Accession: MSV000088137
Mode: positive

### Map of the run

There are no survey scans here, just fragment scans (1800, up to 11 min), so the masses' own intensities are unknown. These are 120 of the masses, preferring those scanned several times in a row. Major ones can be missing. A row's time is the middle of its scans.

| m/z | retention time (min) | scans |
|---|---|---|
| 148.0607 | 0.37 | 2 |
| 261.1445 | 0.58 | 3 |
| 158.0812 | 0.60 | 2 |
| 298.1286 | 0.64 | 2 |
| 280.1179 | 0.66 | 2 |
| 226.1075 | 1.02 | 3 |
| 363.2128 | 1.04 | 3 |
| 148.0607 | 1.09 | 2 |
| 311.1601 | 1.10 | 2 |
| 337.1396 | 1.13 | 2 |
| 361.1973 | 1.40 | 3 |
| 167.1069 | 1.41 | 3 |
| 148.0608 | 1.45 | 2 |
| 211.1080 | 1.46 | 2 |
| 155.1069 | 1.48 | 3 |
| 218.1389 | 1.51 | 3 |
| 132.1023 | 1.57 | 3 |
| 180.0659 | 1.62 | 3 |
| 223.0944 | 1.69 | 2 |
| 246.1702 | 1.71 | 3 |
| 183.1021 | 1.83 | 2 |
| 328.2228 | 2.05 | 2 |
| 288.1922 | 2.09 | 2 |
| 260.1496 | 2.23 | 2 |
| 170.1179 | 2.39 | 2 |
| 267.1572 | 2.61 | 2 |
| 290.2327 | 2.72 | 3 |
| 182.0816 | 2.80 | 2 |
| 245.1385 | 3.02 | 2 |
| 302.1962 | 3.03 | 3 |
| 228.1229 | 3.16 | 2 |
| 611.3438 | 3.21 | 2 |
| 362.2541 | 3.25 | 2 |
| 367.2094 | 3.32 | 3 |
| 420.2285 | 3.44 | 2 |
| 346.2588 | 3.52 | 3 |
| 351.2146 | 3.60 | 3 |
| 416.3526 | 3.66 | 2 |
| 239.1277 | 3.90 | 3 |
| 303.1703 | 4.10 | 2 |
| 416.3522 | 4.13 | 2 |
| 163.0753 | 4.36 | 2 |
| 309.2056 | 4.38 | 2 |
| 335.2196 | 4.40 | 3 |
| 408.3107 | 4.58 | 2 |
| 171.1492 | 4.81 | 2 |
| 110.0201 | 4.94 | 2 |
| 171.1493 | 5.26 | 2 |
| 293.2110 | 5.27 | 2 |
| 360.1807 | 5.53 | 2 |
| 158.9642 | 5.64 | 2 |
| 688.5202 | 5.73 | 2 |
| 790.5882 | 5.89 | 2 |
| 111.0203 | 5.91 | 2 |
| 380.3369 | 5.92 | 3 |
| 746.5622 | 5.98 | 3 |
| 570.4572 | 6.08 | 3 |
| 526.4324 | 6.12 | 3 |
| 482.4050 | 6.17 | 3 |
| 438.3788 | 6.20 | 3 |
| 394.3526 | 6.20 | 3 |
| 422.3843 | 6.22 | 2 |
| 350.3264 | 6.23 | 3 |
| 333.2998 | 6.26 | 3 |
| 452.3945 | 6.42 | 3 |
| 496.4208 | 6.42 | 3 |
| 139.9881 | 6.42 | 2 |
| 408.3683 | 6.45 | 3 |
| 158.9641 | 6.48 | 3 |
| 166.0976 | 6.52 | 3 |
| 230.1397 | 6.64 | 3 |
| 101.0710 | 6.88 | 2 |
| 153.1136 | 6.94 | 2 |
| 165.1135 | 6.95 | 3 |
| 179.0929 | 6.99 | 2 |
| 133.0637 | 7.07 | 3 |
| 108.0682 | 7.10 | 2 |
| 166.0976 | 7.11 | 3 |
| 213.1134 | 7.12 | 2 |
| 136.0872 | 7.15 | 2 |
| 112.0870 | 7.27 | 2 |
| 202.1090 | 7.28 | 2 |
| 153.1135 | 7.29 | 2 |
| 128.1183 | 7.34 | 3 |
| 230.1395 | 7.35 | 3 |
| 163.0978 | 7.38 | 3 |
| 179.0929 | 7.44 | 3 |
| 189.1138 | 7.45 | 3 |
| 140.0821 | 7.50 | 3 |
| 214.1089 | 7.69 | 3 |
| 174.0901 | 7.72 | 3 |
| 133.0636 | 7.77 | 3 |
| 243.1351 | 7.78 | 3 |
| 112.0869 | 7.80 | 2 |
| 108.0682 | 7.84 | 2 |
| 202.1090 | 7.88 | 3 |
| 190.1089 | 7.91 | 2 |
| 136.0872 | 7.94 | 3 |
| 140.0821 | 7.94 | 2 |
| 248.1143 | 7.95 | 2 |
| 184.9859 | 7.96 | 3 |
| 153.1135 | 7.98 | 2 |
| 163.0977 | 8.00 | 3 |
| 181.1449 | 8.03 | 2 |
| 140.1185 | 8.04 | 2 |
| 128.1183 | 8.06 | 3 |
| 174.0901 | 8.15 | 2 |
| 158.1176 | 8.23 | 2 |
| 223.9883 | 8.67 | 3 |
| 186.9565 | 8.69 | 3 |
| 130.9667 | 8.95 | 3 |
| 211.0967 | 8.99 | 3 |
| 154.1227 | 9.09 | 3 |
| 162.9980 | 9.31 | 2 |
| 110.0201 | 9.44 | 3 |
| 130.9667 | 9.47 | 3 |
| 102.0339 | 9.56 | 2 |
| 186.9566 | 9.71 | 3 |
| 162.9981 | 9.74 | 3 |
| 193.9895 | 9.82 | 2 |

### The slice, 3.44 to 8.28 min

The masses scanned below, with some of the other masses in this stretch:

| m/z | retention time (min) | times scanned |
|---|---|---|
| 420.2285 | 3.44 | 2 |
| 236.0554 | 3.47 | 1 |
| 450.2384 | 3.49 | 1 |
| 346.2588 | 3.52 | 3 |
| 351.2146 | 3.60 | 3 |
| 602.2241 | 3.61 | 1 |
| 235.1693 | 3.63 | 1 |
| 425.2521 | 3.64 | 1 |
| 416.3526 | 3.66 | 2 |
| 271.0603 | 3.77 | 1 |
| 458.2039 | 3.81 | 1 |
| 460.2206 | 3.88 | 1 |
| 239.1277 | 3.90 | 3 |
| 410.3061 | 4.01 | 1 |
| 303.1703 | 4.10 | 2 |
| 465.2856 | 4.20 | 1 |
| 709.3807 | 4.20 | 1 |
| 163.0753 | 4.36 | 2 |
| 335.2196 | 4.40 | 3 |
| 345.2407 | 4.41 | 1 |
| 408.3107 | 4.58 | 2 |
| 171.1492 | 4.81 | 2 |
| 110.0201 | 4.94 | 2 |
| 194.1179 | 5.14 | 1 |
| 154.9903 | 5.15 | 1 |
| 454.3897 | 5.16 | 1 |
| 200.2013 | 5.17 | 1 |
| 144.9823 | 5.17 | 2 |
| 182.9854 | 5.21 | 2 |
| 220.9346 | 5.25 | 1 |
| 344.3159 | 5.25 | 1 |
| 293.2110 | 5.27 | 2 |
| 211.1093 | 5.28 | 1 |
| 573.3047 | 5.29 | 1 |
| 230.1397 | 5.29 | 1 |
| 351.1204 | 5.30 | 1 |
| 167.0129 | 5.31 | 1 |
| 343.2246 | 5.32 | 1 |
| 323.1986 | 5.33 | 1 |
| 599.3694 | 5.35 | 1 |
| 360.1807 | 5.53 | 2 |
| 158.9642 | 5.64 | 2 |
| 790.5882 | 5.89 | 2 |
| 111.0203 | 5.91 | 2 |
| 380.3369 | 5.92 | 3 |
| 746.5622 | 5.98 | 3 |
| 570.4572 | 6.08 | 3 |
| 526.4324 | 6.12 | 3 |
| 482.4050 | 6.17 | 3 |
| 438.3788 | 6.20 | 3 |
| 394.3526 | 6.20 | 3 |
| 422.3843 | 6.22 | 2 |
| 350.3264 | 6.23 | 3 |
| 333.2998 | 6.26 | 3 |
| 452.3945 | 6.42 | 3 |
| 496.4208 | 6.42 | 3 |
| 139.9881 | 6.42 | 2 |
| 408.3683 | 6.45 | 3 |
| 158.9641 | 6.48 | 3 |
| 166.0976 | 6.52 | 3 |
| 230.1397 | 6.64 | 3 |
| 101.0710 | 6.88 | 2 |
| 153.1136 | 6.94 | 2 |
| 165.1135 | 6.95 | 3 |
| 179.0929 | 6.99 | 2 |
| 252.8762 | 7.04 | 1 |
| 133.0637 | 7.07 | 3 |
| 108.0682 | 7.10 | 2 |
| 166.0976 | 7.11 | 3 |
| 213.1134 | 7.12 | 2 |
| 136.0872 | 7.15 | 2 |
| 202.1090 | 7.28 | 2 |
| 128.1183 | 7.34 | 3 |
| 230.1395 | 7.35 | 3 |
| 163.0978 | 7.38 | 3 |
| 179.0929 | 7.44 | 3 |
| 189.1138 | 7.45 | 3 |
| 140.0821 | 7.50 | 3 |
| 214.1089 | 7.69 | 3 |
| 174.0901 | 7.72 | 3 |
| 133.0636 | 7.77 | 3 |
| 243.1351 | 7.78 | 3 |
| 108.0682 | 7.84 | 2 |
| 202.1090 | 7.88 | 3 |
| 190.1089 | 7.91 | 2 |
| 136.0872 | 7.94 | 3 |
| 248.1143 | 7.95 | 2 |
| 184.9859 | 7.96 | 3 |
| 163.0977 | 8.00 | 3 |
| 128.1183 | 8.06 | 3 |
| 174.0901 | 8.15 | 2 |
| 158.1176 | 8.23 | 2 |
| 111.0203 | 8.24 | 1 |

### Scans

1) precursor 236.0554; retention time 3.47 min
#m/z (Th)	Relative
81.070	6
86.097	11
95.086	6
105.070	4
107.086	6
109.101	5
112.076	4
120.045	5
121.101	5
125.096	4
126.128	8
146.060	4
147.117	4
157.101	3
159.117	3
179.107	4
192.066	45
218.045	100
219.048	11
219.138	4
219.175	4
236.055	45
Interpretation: Assigned ions: 218.045 C11H8NO4+, 192.066 C10H10NO3+, 146.060 C9H8NO+, 120.045 C7H6NO+. Best ion formula, uncertain: C11H10NO5+.
Ranked candidates for C11H9NO5 [M+H]+:
- 0.18 4-[[(Z)-3-carboxyprop-2-enoyl]amino]benzoic acid, O=C(O)C=CC(=O)Nc1ccc(C(=O)O)cc1
- 0.82 other

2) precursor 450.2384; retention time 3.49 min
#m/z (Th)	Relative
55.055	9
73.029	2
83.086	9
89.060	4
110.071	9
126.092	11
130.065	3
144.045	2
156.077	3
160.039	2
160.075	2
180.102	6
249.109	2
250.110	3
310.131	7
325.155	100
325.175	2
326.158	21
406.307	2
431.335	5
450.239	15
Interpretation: Tentative formulas, best first: C26H32N3O4+, score 0.52. If right, neutral C26H31N3O4, [M+H]+. If C26H32N3O4+: fragment formulas: 325.155 C19H21N2O3+, 126.092 C7H12NO+.

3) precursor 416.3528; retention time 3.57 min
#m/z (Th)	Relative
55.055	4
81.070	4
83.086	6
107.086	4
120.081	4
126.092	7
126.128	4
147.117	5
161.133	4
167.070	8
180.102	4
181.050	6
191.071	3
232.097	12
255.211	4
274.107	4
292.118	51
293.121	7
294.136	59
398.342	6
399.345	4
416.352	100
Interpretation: Peaks explained: 398.342 C27H44NO+, 126.092 C7H12NO+, 83.086 C6H11+. Best ion formula, uncertain: C27H46NO2+. Much of the strong signal is not assigned to this ion.

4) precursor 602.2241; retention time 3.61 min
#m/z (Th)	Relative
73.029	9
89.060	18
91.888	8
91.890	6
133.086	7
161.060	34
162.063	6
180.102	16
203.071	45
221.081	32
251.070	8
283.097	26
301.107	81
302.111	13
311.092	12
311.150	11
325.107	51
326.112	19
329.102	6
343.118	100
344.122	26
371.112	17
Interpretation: Peaks explained: 343.118 C19H19O6+, 325.107 C19H17O5+, 301.107 C17H17O5+, 221.081 C12H13O4+, 203.071 C12H11O3+, 161.060 C10H9O2+. C30H36NO12+; most likely C30H32O12 as [M+NH4]+. No structure assigned.

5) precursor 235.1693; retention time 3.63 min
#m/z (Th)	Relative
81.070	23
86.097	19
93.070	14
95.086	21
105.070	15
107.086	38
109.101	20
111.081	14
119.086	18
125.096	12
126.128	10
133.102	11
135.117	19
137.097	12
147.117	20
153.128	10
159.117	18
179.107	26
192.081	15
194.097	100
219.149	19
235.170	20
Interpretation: Precursor loses C4H8 to 179.107. Small ions: 147.117 C11H15+, 109.101 C8H13+, 107.086 C8H11+, 95.086 C7H11+, 81.070 C6H9+.

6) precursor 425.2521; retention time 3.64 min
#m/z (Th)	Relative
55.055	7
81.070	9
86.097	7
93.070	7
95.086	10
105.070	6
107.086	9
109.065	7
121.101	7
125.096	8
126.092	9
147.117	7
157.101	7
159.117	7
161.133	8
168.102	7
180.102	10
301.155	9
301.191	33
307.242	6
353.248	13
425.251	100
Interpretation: Small ions: 126.092 C7H12NO+, 125.096 C8H13O+, 107.086 C8H11+, 95.086 C7H11+, 81.070 C6H9+.

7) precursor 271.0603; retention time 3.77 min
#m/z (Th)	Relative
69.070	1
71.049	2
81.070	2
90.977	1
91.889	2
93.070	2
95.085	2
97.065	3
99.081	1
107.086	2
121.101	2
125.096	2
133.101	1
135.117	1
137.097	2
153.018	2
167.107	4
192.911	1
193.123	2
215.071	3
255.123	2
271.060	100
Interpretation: Best ion formula, uncertain: C15H11O5+. This spectrum alone may not be enough to confirm it.

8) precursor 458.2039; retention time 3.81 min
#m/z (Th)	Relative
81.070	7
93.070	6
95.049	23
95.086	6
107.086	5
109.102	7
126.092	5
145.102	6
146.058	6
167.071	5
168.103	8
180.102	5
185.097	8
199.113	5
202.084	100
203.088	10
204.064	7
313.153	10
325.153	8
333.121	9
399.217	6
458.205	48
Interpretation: Small ions: 168.103 C9H14NO2+, 145.102 C11H13+, 109.102 C8H13+, 95.049 C6H7O+, 81.070 C6H9+.

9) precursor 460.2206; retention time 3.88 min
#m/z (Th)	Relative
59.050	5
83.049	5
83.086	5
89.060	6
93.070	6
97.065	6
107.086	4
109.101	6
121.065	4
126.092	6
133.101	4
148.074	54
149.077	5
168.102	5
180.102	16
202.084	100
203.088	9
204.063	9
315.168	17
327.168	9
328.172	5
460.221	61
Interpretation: Small ions: 126.092 C7H12NO+, 109.101 C8H13+, 97.065 C6H9O+, 93.070 C7H9+, 89.060 C4H9O2+.

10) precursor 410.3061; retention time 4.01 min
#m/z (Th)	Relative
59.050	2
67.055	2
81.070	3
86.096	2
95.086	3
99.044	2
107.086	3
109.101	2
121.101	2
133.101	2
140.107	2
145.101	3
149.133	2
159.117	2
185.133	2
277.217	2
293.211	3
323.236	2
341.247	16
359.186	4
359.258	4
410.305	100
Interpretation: Tentative formulas, best first: C27H40NO2+, score 0.69. If C27H40NO2+: fragment formulas: 341.247 C23H33O2+, 145.101 C11H13+, 107.086 C8H11+, 81.070 C6H9+.

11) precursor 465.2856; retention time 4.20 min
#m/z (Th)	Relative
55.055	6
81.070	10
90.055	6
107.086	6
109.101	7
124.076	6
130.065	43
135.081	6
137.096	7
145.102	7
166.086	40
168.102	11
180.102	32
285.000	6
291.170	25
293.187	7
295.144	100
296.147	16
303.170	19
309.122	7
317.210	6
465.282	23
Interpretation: Tentative formulas, best first: C27H37N4O3+, score 0.35. Small ions: 145.102 C11H13+, 137.096 C9H13O+, 130.065 C9H8N+, 109.101 C8H13+, 81.070 C6H9+. Possible markers: 130.065 (indole methylene).

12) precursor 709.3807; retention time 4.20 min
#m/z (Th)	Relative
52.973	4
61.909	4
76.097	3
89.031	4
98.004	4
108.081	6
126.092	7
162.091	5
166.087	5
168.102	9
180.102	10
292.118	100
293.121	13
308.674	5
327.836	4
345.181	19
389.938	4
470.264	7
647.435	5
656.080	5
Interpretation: Small ions: 126.092 C7H12NO+, 108.081 C7H10N+.

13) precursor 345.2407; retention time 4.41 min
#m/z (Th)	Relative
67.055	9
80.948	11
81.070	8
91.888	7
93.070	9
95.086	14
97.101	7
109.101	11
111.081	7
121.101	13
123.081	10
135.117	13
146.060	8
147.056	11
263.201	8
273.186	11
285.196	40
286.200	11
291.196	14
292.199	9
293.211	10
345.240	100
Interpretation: Small ions: 135.117 C10H15+, 123.081 C8H11O+, 121.101 C9H13+, 109.101 C8H13+, 95.086 C7H11+.

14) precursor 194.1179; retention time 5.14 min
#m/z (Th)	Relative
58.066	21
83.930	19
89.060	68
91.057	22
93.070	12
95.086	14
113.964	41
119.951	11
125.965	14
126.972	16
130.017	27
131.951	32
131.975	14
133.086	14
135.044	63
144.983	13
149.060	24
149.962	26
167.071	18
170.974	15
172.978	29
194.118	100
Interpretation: Composition C11H16NO2+; not identified further. A better scan would help confirm this. Much of the strong signal is not assigned to this ion.

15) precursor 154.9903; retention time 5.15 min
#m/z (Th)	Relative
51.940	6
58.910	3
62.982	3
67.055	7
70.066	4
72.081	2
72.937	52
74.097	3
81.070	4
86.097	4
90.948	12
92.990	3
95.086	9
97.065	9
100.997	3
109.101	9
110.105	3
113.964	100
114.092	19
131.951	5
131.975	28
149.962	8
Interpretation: Likely iron adduct ion: FeC4H7N2O+.

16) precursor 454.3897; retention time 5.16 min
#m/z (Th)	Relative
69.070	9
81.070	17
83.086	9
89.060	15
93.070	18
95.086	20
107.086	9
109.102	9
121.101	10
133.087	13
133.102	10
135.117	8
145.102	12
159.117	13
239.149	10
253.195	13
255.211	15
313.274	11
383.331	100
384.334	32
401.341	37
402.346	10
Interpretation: Fragment formulas: 401.341 C27H45O2+, 383.331 C27H43O+, 95.086 C7H11+. Likely 5beta-cholestane-3alpha,7alpha,12alpha,26-tetrol, CC(CO)CCCC(C)C1CCC2C3C(O)CC4CC(O)CCC4(C)C3CC(O)C12C or a close isomer (C27H48O4, [M+NH4]+).
Ranked candidates for C27H48O4 [M+NH4]+:
- 0.40 5beta-cholestane-3alpha,7alpha,12alpha,26-tetrol, CC(CO)CCCC(C)C1CCC2C3C(O)CC4CC(O)CCC4(C)C3CC(O)C12C
- 0.05 5beta-Cholestane-3alpha,7alpha,12alpha,23-tetrol, CC(C)CC(O)CC(C)C1CCC2C3C(O)CC4CC(O)CCC4(C)C3CC(O)C12C
- 0.04 Cholestane-3,7,12,25-tetrol, CC(CCCC(C)(C)O)C1CCC2C3C(O)CC4CC(O)CCC4(C)C3CC(O)C12C
- 0.04 5alpha-Cholestane-3alpha,7alpha,16alpha,26-tetrol, CC(CO)CCCC(C)C1C(O)CC2C3C(O)CC4CC(O)CCC4(C)C3CCC21C
- 0.03 5beta-cholestane-3alpha,7alpha,12alpha,24-tetrol, CC(C)C(O)CCC(C)C1CCC2C3C(O)CC4CC(O)CCC4(C)C3CC(O)C12C
- 0.44 other

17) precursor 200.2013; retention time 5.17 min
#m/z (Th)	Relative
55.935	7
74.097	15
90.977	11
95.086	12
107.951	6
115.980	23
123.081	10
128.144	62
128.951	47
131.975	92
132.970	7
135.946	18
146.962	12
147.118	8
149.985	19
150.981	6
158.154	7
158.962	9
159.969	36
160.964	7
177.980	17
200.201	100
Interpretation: Composition C12H26NO+; not identified further. A better scan would help confirm this. Much of the strong signal is not assigned to this ion.

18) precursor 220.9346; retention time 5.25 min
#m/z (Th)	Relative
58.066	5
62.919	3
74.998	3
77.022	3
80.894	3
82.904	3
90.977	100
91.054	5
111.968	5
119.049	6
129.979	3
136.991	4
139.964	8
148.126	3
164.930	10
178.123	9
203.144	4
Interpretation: Reads as inorganic or metal-containing ion.

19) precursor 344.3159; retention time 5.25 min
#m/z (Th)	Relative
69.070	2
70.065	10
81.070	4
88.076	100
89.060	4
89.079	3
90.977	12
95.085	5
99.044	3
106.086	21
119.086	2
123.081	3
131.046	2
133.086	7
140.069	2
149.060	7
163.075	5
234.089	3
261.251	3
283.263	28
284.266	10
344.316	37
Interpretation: Fragments: 283.263 C18H35O2+, 106.086 C4H12NO2+, 95.085 C7H11+, 88.076 C4H10NO+, 81.070 C6H9+, 70.065 C4H8N+. [M+H]+ of C20H41NO3; a weak lead is N,N-bis(2-hydroxyethyl)hexadecanamide, CCCCCCCCCCCCCCCC(=O)N(CCO)CCO or something close to it.

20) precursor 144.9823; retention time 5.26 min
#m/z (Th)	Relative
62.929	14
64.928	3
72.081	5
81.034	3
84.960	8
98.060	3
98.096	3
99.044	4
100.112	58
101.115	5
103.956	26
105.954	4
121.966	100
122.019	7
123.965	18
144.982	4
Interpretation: Reads as inorganic or metal-containing ion. A better scan would help confirm this.

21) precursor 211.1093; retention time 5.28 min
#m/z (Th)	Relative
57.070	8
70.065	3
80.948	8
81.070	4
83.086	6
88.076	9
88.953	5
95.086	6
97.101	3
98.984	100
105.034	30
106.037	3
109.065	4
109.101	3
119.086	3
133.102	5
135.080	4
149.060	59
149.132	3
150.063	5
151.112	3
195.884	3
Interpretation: Fragment formulas: 109.065 C7H9O+, 98.984 H4O4P+, 95.086 C7H11+, 83.086 C6H11+, 81.070 C6H9+, 57.070 C4H9+. Best ion formula, uncertain: C8H20O4P+.

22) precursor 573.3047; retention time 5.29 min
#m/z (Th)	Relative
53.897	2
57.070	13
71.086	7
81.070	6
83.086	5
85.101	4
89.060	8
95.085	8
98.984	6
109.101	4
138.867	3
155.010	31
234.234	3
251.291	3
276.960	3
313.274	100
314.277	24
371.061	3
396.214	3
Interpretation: Peaks explained: 313.274 C19H37O3+, 155.010 C3H8O5P+, 95.085 C7H11+, 89.060 C4H9O2+, 71.086 C5H11+, 57.070 C4H9+. Likely the lipid LPI 16:0 (C25H49O12P, [M+H]+).

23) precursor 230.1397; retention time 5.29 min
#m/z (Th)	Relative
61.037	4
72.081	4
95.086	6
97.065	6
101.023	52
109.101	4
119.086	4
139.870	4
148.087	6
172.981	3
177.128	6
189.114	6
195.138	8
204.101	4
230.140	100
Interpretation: Best ion formula, uncertain: C12H16N5+. This spectrum alone may not be enough to confirm it.

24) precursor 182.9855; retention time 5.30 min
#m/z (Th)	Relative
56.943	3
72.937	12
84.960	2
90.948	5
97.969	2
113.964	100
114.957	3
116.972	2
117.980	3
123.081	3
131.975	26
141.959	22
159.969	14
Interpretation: Reads as inorganic or metal-containing ion.

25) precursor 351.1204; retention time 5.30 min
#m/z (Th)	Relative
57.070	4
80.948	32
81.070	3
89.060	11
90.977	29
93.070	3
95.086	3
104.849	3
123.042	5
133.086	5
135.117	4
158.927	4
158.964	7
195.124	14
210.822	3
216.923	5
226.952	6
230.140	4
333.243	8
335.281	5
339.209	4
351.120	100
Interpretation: Composition C19H20NaO5+; not identified further. This ion alone may not settle the call.

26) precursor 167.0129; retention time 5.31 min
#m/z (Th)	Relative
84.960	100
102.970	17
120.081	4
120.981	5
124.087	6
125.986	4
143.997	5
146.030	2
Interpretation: Reads as inorganic or metal-containing ion.

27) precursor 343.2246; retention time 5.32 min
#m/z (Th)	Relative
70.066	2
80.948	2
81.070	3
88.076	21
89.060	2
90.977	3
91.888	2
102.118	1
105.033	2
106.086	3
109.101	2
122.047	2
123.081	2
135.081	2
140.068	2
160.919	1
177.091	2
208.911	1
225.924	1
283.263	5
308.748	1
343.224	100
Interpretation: Best ion formula, uncertain: C20H32NaO3+. A better scan would help confirm this.

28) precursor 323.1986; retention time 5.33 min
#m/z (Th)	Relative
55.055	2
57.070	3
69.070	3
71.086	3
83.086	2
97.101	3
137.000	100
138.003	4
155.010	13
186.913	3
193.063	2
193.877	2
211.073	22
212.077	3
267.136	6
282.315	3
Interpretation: Assigned ions: 211.073 C7H16O5P+, 137.000 C3H6O4P+. Likely butyl 3-dibutoxyphosphorylpropanoate, CCCCOC(=O)CCP(=O)(OCCCC)OCCCC (C15H31O5P, [M+H]+). Class: Organic phosphonic acids and derivatives.
Ranked candidates for C15H31O5P [M+H]+:
- 0.72 butyl 3-dibutoxyphosphorylpropanoate, CCCCOC(=O)CCP(=O)(OCCCC)OCCCC
- 0.28 other

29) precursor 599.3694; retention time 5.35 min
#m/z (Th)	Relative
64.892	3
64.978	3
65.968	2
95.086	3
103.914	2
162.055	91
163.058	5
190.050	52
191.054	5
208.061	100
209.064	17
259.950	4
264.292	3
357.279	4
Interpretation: Fragment formulas: 208.061 C10H10NO4+, 190.050 C10H8NO3+, 162.055 C9H8NO2+. Best ion formula, uncertain: C34H51N2O7+.

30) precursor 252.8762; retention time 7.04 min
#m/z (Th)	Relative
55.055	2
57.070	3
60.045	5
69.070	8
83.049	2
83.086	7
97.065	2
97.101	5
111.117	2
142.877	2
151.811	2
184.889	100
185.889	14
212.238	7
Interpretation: Unknown.

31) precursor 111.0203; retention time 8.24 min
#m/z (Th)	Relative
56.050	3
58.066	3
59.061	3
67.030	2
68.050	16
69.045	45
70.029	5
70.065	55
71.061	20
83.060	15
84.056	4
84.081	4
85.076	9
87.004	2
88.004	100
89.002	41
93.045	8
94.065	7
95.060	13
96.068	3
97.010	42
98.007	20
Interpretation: Unassigned.

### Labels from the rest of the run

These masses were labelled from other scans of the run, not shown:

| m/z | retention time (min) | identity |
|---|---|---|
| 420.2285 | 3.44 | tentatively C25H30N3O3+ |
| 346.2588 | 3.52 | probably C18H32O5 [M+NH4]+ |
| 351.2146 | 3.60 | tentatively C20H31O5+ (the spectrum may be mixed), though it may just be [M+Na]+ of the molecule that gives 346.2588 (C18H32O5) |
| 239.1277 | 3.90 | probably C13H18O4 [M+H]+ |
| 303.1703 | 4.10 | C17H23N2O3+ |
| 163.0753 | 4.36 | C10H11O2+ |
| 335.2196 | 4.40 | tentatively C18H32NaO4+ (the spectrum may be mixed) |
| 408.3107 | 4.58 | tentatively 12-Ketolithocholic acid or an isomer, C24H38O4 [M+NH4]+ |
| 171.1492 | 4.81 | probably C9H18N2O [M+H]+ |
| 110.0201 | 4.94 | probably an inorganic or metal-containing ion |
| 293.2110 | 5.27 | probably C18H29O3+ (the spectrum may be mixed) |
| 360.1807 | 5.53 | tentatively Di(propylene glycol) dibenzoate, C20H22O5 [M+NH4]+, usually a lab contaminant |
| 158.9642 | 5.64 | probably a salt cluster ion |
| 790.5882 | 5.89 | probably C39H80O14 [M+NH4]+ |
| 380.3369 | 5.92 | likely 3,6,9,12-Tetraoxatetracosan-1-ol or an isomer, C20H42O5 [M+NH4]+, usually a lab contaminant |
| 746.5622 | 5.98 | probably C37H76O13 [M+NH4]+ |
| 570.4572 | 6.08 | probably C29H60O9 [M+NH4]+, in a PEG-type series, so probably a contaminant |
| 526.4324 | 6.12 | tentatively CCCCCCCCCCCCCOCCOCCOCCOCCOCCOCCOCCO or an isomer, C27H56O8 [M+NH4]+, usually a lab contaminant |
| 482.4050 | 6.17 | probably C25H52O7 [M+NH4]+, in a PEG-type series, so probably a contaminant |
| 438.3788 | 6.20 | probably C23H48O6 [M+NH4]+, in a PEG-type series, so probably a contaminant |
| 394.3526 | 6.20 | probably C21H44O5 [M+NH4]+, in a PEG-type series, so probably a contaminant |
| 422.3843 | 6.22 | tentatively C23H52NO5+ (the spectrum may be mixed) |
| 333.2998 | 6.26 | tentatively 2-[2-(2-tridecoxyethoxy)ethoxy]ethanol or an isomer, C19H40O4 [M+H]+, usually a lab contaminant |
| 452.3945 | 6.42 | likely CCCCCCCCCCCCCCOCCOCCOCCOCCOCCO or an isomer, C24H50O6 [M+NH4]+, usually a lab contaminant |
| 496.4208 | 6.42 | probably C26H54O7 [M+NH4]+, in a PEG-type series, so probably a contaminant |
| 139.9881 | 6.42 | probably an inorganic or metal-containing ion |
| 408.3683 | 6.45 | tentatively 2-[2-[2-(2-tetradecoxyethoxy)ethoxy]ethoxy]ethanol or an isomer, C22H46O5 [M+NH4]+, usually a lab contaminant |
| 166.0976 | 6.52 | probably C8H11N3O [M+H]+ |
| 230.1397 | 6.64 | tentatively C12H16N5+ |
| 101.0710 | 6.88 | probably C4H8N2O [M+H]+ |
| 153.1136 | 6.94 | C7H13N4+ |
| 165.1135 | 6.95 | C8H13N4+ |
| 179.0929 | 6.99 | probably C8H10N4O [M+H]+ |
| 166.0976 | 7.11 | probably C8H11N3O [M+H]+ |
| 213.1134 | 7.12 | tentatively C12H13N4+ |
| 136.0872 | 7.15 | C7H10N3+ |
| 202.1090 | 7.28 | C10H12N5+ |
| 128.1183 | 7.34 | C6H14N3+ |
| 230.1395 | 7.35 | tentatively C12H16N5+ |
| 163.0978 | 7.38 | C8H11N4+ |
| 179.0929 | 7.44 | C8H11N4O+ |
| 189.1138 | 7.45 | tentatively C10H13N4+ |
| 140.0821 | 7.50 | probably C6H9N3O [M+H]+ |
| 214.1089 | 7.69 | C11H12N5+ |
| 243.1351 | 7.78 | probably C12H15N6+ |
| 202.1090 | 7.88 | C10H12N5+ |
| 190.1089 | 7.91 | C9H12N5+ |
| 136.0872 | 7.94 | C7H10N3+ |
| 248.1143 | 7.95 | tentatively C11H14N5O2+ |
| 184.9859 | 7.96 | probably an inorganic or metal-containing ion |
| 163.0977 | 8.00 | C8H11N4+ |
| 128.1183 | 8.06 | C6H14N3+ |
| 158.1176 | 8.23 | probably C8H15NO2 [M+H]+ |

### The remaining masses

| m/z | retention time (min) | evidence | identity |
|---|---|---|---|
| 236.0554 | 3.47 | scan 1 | tentatively C11H10NO5+ |
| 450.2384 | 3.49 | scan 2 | unassigned |
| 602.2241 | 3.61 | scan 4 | probably C30H32O12 [M+NH4]+ |
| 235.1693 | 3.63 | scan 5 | unassigned |
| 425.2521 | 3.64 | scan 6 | unassigned |
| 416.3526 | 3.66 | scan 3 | tentatively C27H46NO2+ (the spectrum may be mixed) |
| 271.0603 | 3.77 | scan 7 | tentatively C15H11O5+ |
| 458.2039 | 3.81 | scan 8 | unassigned |
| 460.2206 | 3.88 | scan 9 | unassigned |
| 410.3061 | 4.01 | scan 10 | unassigned |
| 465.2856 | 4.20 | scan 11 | unassigned |
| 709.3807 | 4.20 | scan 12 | unassigned |
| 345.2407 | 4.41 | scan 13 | unassigned |
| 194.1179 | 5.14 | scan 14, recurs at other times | probably C11H16NO2+ (the spectrum may be mixed) (perhaps background, or a peak's tail) |
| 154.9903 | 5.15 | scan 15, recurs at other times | probably an iron adduct ion (perhaps background, or a peak's tail) |
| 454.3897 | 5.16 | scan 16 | likely 5beta-cholestane-3alpha,7alpha,12alpha,26-tetrol or an isomer, C27H48O4 [M+NH4]+ |
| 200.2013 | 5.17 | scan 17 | probably C12H26NO+ (the spectrum may be mixed) |
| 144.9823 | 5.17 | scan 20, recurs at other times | probably an inorganic or metal-containing ion (perhaps background, or a peak's tail) |
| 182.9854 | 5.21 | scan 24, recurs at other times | probably an inorganic or metal-containing ion (perhaps background, or a peak's tail) |
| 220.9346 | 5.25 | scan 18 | probably an inorganic or metal-containing ion |
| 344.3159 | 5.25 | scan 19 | tentatively N,N-bis(2-hydroxyethyl)hexadecanamide or an isomer, C20H41NO3 [M+H]+, usually a lab contaminant |
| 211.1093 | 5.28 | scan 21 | tentatively C8H20O4P+ |
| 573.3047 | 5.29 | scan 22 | likely LPI 16:0, C25H49O12P [M+H]+ |
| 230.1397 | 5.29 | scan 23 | tentatively C12H16N5+ |
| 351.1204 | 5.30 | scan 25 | probably C19H20NaO5+ |
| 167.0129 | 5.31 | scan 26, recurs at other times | probably an inorganic or metal-containing ion (perhaps background, or a peak's tail) |
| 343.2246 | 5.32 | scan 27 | tentatively C20H32NaO3+ |
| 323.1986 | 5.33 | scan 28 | likely butyl 3-dibutoxyphosphorylpropanoate, C15H31O5P [M+H]+, usually a lab contaminant |
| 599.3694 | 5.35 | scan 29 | tentatively C34H51N2O7+ |
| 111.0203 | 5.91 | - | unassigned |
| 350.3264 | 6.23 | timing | probably [M+NH4]+ of the molecule that gives 333.2998 (tentatively 2-[2-(2-tridecoxyethoxy)ethoxy]ethanol or an isomer), usually a lab contaminant |
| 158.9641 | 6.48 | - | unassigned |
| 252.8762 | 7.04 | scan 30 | unassigned |
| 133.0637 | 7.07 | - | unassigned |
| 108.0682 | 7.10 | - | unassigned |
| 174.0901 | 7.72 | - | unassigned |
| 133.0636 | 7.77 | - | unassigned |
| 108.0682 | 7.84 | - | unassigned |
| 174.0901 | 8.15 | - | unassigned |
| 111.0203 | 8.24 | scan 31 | unassigned |

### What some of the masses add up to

- At 6.26 min, 2 masses probably come from one molecule, tentatively 2-[2-(2-tridecoxyethoxy)ethoxy]ethanol or an isomer (C19H40O4), usually a lab contaminant: 333.2998 [M+H]+ and 350.3264 [M+NH4]+.